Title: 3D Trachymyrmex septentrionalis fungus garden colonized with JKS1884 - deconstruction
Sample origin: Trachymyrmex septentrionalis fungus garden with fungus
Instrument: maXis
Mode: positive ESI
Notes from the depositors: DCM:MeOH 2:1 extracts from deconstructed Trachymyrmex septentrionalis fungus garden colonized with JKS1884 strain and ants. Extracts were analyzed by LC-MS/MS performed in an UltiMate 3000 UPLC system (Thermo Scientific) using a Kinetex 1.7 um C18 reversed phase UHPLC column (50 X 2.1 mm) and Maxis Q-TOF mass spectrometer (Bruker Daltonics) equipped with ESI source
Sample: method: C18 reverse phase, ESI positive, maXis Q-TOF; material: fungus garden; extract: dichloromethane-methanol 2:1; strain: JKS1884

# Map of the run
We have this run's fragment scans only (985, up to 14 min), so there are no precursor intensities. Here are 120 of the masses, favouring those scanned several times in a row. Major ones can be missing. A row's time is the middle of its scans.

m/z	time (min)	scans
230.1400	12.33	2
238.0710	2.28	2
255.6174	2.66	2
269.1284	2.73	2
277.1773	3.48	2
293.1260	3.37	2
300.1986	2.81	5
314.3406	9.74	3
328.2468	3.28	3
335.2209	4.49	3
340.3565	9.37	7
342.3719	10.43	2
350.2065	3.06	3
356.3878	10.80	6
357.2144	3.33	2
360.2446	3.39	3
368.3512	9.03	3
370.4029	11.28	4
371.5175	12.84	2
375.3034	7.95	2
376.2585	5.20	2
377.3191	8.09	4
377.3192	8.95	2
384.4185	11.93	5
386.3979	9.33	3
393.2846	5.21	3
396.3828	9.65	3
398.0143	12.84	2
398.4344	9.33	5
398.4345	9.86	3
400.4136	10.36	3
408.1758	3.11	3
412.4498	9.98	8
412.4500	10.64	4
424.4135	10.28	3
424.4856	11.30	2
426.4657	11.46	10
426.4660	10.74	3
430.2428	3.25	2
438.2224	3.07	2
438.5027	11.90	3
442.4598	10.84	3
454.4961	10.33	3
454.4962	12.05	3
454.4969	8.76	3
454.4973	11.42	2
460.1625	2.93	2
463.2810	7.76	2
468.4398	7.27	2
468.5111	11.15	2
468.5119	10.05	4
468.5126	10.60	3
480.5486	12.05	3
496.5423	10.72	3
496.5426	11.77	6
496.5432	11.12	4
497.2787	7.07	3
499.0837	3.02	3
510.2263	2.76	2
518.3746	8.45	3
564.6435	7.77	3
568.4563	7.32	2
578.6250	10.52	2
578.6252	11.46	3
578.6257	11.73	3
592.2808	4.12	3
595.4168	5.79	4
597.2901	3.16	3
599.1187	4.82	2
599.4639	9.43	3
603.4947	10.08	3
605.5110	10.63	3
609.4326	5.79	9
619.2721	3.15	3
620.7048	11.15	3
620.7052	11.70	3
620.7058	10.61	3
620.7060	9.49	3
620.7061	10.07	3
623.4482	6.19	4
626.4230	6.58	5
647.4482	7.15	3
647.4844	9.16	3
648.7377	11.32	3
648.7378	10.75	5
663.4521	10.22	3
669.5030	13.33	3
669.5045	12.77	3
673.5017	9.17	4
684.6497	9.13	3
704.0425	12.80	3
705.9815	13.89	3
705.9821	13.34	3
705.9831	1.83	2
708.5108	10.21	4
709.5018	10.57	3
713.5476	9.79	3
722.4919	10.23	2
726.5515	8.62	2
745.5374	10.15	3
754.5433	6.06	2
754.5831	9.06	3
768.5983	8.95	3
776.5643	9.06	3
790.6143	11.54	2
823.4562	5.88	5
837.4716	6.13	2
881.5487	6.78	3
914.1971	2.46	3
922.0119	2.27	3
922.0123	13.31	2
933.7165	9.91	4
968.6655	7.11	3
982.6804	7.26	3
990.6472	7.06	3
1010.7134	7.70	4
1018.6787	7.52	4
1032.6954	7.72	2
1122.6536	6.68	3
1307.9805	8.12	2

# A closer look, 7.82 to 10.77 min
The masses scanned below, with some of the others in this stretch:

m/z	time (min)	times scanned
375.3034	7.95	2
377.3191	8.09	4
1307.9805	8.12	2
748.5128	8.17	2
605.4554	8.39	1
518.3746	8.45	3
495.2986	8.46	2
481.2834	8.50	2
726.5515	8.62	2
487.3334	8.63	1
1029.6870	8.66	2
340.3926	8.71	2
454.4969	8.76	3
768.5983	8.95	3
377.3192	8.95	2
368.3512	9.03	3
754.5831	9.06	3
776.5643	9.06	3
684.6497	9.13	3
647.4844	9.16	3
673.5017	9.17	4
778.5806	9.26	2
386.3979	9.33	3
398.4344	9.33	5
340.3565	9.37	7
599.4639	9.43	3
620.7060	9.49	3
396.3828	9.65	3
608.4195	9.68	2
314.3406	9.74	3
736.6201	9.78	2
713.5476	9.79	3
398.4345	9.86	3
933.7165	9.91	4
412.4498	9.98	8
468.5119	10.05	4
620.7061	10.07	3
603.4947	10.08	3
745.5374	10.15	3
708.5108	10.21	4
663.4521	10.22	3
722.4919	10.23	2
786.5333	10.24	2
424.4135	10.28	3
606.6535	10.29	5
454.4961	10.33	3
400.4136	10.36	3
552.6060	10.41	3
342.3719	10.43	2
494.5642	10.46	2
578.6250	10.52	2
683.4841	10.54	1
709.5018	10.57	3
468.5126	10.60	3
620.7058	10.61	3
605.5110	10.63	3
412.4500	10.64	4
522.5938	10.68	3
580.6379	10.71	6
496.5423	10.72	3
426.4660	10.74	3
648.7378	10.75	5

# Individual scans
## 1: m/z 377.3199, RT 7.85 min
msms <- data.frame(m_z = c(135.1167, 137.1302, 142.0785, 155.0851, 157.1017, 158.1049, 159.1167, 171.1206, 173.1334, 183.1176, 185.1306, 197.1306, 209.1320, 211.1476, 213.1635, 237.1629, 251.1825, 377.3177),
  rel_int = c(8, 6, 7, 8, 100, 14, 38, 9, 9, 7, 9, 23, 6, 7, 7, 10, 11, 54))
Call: Formula candidates: C28H41+, score 0.69. Under C28H41+: fragments: 237.1629 C18H21+, 213.1635 C16H21+, 211.1476 C16H19+, 209.1320 C16H17+, 183.1176 C14H15+, 173.1334 C13H17+, 159.1167 C12H15+, 157.1017 C12H13+, 155.0851 C12H11+, 135.1167 C10H15+. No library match.

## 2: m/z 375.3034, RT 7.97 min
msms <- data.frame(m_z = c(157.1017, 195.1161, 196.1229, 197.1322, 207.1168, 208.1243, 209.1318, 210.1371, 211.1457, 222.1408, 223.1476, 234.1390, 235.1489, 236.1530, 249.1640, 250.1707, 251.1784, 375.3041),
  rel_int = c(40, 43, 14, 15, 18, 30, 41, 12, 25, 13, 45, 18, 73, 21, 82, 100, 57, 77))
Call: Ion formula probably C28H39+. A better scan would help confirm this.
Peak assignments: 157.1017: C12H13+ | 195.1161: C15H15+ | 197.1322: C15H17+ | 207.1168: C16H15+ | 208.1243: C16H16+• | 209.1318: C16H17+ | 222.1408: C17H18+• | 223.1476: C17H19+ | 235.1489: C18H19+ | 249.1640: C19H21+ | 250.1707: C19H22+• | 375.3041: precursor

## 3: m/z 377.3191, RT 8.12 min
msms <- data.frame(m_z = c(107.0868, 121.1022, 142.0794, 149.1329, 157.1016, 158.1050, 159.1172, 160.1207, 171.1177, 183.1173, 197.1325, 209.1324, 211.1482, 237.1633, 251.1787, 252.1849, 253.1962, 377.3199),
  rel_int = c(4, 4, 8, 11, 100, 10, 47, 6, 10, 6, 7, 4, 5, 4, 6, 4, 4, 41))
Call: Ion formula probably C28H41+.
Peak assignments: 121.1022: C9H13+ | 149.1329: C11H17+ | 157.1016: C12H13+ | 159.1172: C12H15+ | 171.1177: C13H15+ | 183.1173: C14H15+ | 197.1325: C15H17+ | 211.1482: C16H19+ | 237.1633: C18H21+ | 251.1787: C19H23+ | 377.3199: precursor

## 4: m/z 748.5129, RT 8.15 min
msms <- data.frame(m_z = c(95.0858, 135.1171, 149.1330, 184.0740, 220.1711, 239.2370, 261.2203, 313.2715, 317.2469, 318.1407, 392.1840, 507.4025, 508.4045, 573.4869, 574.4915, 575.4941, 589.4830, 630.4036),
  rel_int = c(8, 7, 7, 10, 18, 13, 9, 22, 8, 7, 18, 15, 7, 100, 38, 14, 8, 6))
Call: C39H75NO10P+; most likely C39H74NO10P as [M+H]+. No structure assigned.
Peak assignments: 95.0858: C7H11+ | 135.1171: C10H15+ | 149.1330: C11H17+ | 184.0740: C5H15NO4P+ | 220.1711: C14H22NO+ | 239.2370: C16H31O+ | 261.2203: C18H29O+ | 317.2469: C21H33O2+ | 392.1840: C17H31NO7P+ | 507.4025: C31H55O5+ | 573.4869: C37H65O4+ | 589.4830: C37H65O5+

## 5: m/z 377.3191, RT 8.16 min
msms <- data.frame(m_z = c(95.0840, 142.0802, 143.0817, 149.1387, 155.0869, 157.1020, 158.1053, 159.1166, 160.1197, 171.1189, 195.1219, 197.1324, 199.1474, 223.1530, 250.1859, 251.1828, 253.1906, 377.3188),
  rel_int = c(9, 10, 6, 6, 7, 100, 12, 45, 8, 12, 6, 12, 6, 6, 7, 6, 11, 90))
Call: Ion formula probably C28H41+. A better scan would help confirm this.
Peak assignments: 157.1020: C12H13+ | 159.1166: C12H15+ | 197.1324: C15H17+ | 199.1474: C15H19+

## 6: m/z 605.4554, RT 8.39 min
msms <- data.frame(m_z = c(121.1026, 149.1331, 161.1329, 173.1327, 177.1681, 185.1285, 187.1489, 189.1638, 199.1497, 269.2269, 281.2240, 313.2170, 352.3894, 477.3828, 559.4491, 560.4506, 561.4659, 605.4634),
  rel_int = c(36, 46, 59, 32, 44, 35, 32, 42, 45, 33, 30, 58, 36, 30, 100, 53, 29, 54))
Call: Neutral losses: CO2 to 561.4659. Small ions: 173.1327 C13H17+, 161.1329 C12H17+, 149.1331 C11H17+. Formula: undetermined. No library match.

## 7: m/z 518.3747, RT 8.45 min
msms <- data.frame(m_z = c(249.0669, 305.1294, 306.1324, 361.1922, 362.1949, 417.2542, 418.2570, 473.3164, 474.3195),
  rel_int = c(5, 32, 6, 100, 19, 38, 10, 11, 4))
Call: Formula candidates: C31H53NO3P+, score 0.15. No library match.

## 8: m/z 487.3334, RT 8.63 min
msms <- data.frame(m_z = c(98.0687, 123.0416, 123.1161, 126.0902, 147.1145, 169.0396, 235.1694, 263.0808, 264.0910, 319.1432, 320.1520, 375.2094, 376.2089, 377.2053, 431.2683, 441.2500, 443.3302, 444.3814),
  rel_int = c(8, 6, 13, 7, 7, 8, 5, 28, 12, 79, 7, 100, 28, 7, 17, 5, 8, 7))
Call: Ion formula probably C30H48O3P+. A better scan would help confirm this.

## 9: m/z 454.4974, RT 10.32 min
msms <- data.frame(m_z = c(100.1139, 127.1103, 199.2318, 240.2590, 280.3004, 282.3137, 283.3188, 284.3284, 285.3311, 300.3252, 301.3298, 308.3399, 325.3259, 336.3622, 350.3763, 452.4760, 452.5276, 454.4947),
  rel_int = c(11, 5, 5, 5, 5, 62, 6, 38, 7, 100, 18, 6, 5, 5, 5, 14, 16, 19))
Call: Ion formula probably C30H64NO+. A better scan would help confirm this.

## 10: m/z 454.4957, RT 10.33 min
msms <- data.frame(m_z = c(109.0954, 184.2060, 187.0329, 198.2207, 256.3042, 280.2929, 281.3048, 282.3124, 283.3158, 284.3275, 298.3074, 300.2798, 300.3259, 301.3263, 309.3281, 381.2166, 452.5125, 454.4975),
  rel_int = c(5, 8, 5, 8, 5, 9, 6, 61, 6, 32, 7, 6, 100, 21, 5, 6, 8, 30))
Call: Ion formula probably C30H64NO+. A better scan would help confirm this.

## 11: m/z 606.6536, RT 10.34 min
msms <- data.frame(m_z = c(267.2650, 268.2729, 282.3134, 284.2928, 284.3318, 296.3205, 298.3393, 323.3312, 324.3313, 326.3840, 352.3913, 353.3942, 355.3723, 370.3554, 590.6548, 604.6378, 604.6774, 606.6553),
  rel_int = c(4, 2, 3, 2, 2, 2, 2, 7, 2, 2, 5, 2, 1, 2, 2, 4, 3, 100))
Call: Reads as siloxane background ion. A better scan would help confirm this.

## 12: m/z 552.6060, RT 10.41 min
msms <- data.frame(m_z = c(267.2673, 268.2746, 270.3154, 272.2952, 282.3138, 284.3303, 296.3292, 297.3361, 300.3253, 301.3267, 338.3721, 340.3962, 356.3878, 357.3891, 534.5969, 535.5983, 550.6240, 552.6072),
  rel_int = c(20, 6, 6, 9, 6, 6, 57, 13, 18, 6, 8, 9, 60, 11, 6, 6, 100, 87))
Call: Ion formula probably C37H78NO+.

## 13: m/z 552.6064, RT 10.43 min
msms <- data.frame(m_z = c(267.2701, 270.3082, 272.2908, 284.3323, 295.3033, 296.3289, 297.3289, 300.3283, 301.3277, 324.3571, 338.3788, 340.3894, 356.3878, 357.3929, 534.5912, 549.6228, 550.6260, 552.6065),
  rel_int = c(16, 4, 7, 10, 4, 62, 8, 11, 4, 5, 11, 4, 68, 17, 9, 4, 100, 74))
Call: Ion formula probably C37H78NO+.

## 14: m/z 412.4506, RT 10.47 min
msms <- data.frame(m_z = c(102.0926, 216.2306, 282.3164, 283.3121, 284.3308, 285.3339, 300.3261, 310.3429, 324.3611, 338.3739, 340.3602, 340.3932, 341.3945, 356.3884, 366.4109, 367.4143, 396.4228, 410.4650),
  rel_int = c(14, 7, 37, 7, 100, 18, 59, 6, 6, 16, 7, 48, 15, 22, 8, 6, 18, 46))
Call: Ion formula probably C27H58NO+. A better scan would help confirm this.
Peak assignments: 282.3164: C19H40N+ | 284.3308: C19H42N+ | 300.3261: C19H42NO+ | 340.3932: C23H50N+ (C4H8O lost) | 356.3884: C23H50NO+ (C4H8 lost) | 366.4109: C25H52N+ (C2H6O lost) | 396.4228: C26H54NO+ (CH4 lost)

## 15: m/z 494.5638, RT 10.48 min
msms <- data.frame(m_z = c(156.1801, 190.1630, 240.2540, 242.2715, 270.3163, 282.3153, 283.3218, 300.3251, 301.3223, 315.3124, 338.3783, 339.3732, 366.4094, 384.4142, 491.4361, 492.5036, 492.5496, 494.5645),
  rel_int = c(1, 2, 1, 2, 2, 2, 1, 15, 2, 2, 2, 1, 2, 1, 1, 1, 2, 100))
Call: Ion formula probably C34H72N+. A better scan would help confirm this.

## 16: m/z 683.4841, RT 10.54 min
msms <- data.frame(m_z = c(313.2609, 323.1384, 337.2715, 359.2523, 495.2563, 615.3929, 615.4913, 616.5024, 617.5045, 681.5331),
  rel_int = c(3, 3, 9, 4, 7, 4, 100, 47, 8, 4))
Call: Ion formula probably C40H68NaO7+. This ion alone may not settle the call.

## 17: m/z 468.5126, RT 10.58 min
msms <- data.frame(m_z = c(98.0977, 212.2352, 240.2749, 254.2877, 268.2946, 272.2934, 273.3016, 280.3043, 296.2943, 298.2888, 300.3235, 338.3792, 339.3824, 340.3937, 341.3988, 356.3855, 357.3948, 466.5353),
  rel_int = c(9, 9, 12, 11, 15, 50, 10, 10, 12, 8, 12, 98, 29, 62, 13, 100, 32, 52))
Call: Ion formula probably C31H66NO+.

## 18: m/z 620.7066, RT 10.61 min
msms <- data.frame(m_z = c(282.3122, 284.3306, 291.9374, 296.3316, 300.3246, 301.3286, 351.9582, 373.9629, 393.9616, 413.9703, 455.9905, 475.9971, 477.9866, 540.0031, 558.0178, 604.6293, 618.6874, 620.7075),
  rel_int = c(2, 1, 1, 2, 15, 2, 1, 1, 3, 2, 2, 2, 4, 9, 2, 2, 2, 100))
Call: Reads as inorganic or metal-containing ion. A better scan would help confirm this.

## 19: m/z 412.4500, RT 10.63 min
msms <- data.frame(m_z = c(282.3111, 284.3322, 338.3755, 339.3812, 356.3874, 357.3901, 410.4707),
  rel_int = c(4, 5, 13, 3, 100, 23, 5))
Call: Ion formula C27H58NO+; adduct and structure open. A better scan would help confirm this.
Peak assignments: 284.3322: C19H42N+ | 356.3874: C23H50NO+ (C4H8 lost)

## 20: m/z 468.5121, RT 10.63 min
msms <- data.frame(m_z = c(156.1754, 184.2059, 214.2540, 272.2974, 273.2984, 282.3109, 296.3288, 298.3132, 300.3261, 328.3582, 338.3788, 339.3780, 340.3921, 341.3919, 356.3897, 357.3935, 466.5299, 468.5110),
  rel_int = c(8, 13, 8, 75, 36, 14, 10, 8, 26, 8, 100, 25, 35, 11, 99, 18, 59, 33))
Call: Ion formula probably C31H66NO+.

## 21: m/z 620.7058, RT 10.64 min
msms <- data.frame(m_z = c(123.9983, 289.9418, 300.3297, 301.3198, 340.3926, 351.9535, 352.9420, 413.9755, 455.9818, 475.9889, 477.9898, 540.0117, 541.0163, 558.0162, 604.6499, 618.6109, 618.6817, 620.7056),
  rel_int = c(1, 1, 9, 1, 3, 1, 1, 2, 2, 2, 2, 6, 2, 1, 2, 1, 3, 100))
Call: Reads as inorganic or metal-containing ion. A better scan would help confirm this.

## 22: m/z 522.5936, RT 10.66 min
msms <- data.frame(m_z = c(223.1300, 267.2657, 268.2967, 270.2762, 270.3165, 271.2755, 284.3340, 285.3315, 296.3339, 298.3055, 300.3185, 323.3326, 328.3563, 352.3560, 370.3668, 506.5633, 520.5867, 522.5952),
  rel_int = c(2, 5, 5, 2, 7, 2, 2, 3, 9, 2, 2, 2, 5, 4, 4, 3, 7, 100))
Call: Ion formula probably C36H76N+. A better scan would help confirm this.

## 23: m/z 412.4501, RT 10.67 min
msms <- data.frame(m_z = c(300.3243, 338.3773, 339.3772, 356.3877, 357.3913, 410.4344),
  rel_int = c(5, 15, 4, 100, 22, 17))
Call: Ion formula probably C27H58NO+.
Peak assignments: 338.3773: C23H48N+ (C4H10O lost) | 356.3877: C23H50NO+ (C4H8 lost)

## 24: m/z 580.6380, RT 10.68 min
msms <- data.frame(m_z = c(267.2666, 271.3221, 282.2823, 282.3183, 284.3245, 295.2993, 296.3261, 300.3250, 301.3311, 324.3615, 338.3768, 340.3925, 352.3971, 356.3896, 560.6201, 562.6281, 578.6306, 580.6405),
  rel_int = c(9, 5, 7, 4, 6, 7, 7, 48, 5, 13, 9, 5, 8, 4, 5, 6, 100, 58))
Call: Ion formula probably C39H82NO+.

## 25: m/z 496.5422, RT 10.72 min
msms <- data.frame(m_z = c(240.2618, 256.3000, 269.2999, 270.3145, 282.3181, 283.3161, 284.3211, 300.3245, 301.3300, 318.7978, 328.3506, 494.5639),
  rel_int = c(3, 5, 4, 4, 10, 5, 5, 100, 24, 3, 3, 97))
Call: Ion formula probably C33H70NO+. A better scan would help confirm this.

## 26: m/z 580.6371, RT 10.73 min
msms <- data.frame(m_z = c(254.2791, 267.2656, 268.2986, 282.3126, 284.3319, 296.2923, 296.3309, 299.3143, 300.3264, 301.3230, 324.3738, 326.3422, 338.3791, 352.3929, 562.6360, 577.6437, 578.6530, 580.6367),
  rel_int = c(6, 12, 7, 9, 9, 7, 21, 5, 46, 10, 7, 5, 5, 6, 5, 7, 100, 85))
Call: Ion formula C39H82NO+; adduct and structure open. A better scan would help confirm this.

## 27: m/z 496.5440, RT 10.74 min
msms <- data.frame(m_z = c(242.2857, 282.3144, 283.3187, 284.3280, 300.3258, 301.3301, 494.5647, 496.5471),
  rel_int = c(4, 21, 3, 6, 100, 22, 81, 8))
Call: Ion formula probably C33H70NO+. A better scan would help confirm this.

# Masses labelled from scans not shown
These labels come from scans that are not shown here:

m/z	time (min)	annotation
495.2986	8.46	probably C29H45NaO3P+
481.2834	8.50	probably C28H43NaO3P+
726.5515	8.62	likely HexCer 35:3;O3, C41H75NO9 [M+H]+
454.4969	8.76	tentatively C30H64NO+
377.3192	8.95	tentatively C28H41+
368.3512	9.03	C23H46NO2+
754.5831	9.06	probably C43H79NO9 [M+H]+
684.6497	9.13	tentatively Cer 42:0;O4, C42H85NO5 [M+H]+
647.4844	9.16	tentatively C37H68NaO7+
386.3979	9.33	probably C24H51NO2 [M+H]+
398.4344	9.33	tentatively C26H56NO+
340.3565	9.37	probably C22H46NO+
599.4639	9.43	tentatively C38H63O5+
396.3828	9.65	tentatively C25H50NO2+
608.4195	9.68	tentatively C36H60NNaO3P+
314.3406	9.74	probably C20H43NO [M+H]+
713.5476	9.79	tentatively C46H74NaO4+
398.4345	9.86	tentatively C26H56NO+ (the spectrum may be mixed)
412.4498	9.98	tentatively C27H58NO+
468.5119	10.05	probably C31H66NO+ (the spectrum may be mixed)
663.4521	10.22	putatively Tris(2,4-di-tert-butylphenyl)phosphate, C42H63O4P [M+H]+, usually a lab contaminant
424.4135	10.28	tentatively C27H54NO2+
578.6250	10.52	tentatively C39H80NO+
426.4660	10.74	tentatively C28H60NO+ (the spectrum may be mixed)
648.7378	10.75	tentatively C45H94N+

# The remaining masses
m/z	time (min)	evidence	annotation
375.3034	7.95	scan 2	tentatively C28H39+
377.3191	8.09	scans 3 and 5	tentatively C28H41+
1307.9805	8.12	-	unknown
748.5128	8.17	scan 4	probably C39H74NO10P [M+H]+
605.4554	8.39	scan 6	unknown
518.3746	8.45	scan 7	unknown
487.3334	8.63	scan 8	tentatively C30H48O3P+
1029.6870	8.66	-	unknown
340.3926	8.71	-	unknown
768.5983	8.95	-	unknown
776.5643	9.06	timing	probably [M+Na]+ of the molecule that gives 754.5831 (C43H79NO9)
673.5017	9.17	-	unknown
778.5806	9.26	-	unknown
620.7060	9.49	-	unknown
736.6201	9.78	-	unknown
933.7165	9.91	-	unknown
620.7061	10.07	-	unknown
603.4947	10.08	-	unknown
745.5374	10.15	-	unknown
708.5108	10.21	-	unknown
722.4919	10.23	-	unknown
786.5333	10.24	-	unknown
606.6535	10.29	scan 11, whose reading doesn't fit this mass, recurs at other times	unknown (perhaps background, or a peak's tail)
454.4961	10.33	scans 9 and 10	tentatively C30H64NO+
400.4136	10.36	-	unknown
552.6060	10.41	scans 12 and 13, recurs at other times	tentatively C37H78NO+ (perhaps background, or a peak's tail)
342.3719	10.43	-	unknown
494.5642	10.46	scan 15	tentatively C34H72N+
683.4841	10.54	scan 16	tentatively C40H68NaO7+
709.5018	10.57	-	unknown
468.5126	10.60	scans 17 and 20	tentatively C31H66NO+
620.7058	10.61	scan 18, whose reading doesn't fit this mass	unknown
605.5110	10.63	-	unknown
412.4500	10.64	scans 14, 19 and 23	tentatively C27H58NO+
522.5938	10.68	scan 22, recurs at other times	tentatively C36H76N+ (perhaps background, or a peak's tail)
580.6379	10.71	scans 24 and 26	tentatively C39H82NO+
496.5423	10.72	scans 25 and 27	tentatively C33H70NO+

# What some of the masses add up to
- At 9.06 min, 2 masses probably come from one molecule, C43H79NO9: 754.5831 [M+H]+ and 776.5643 [M+Na]+.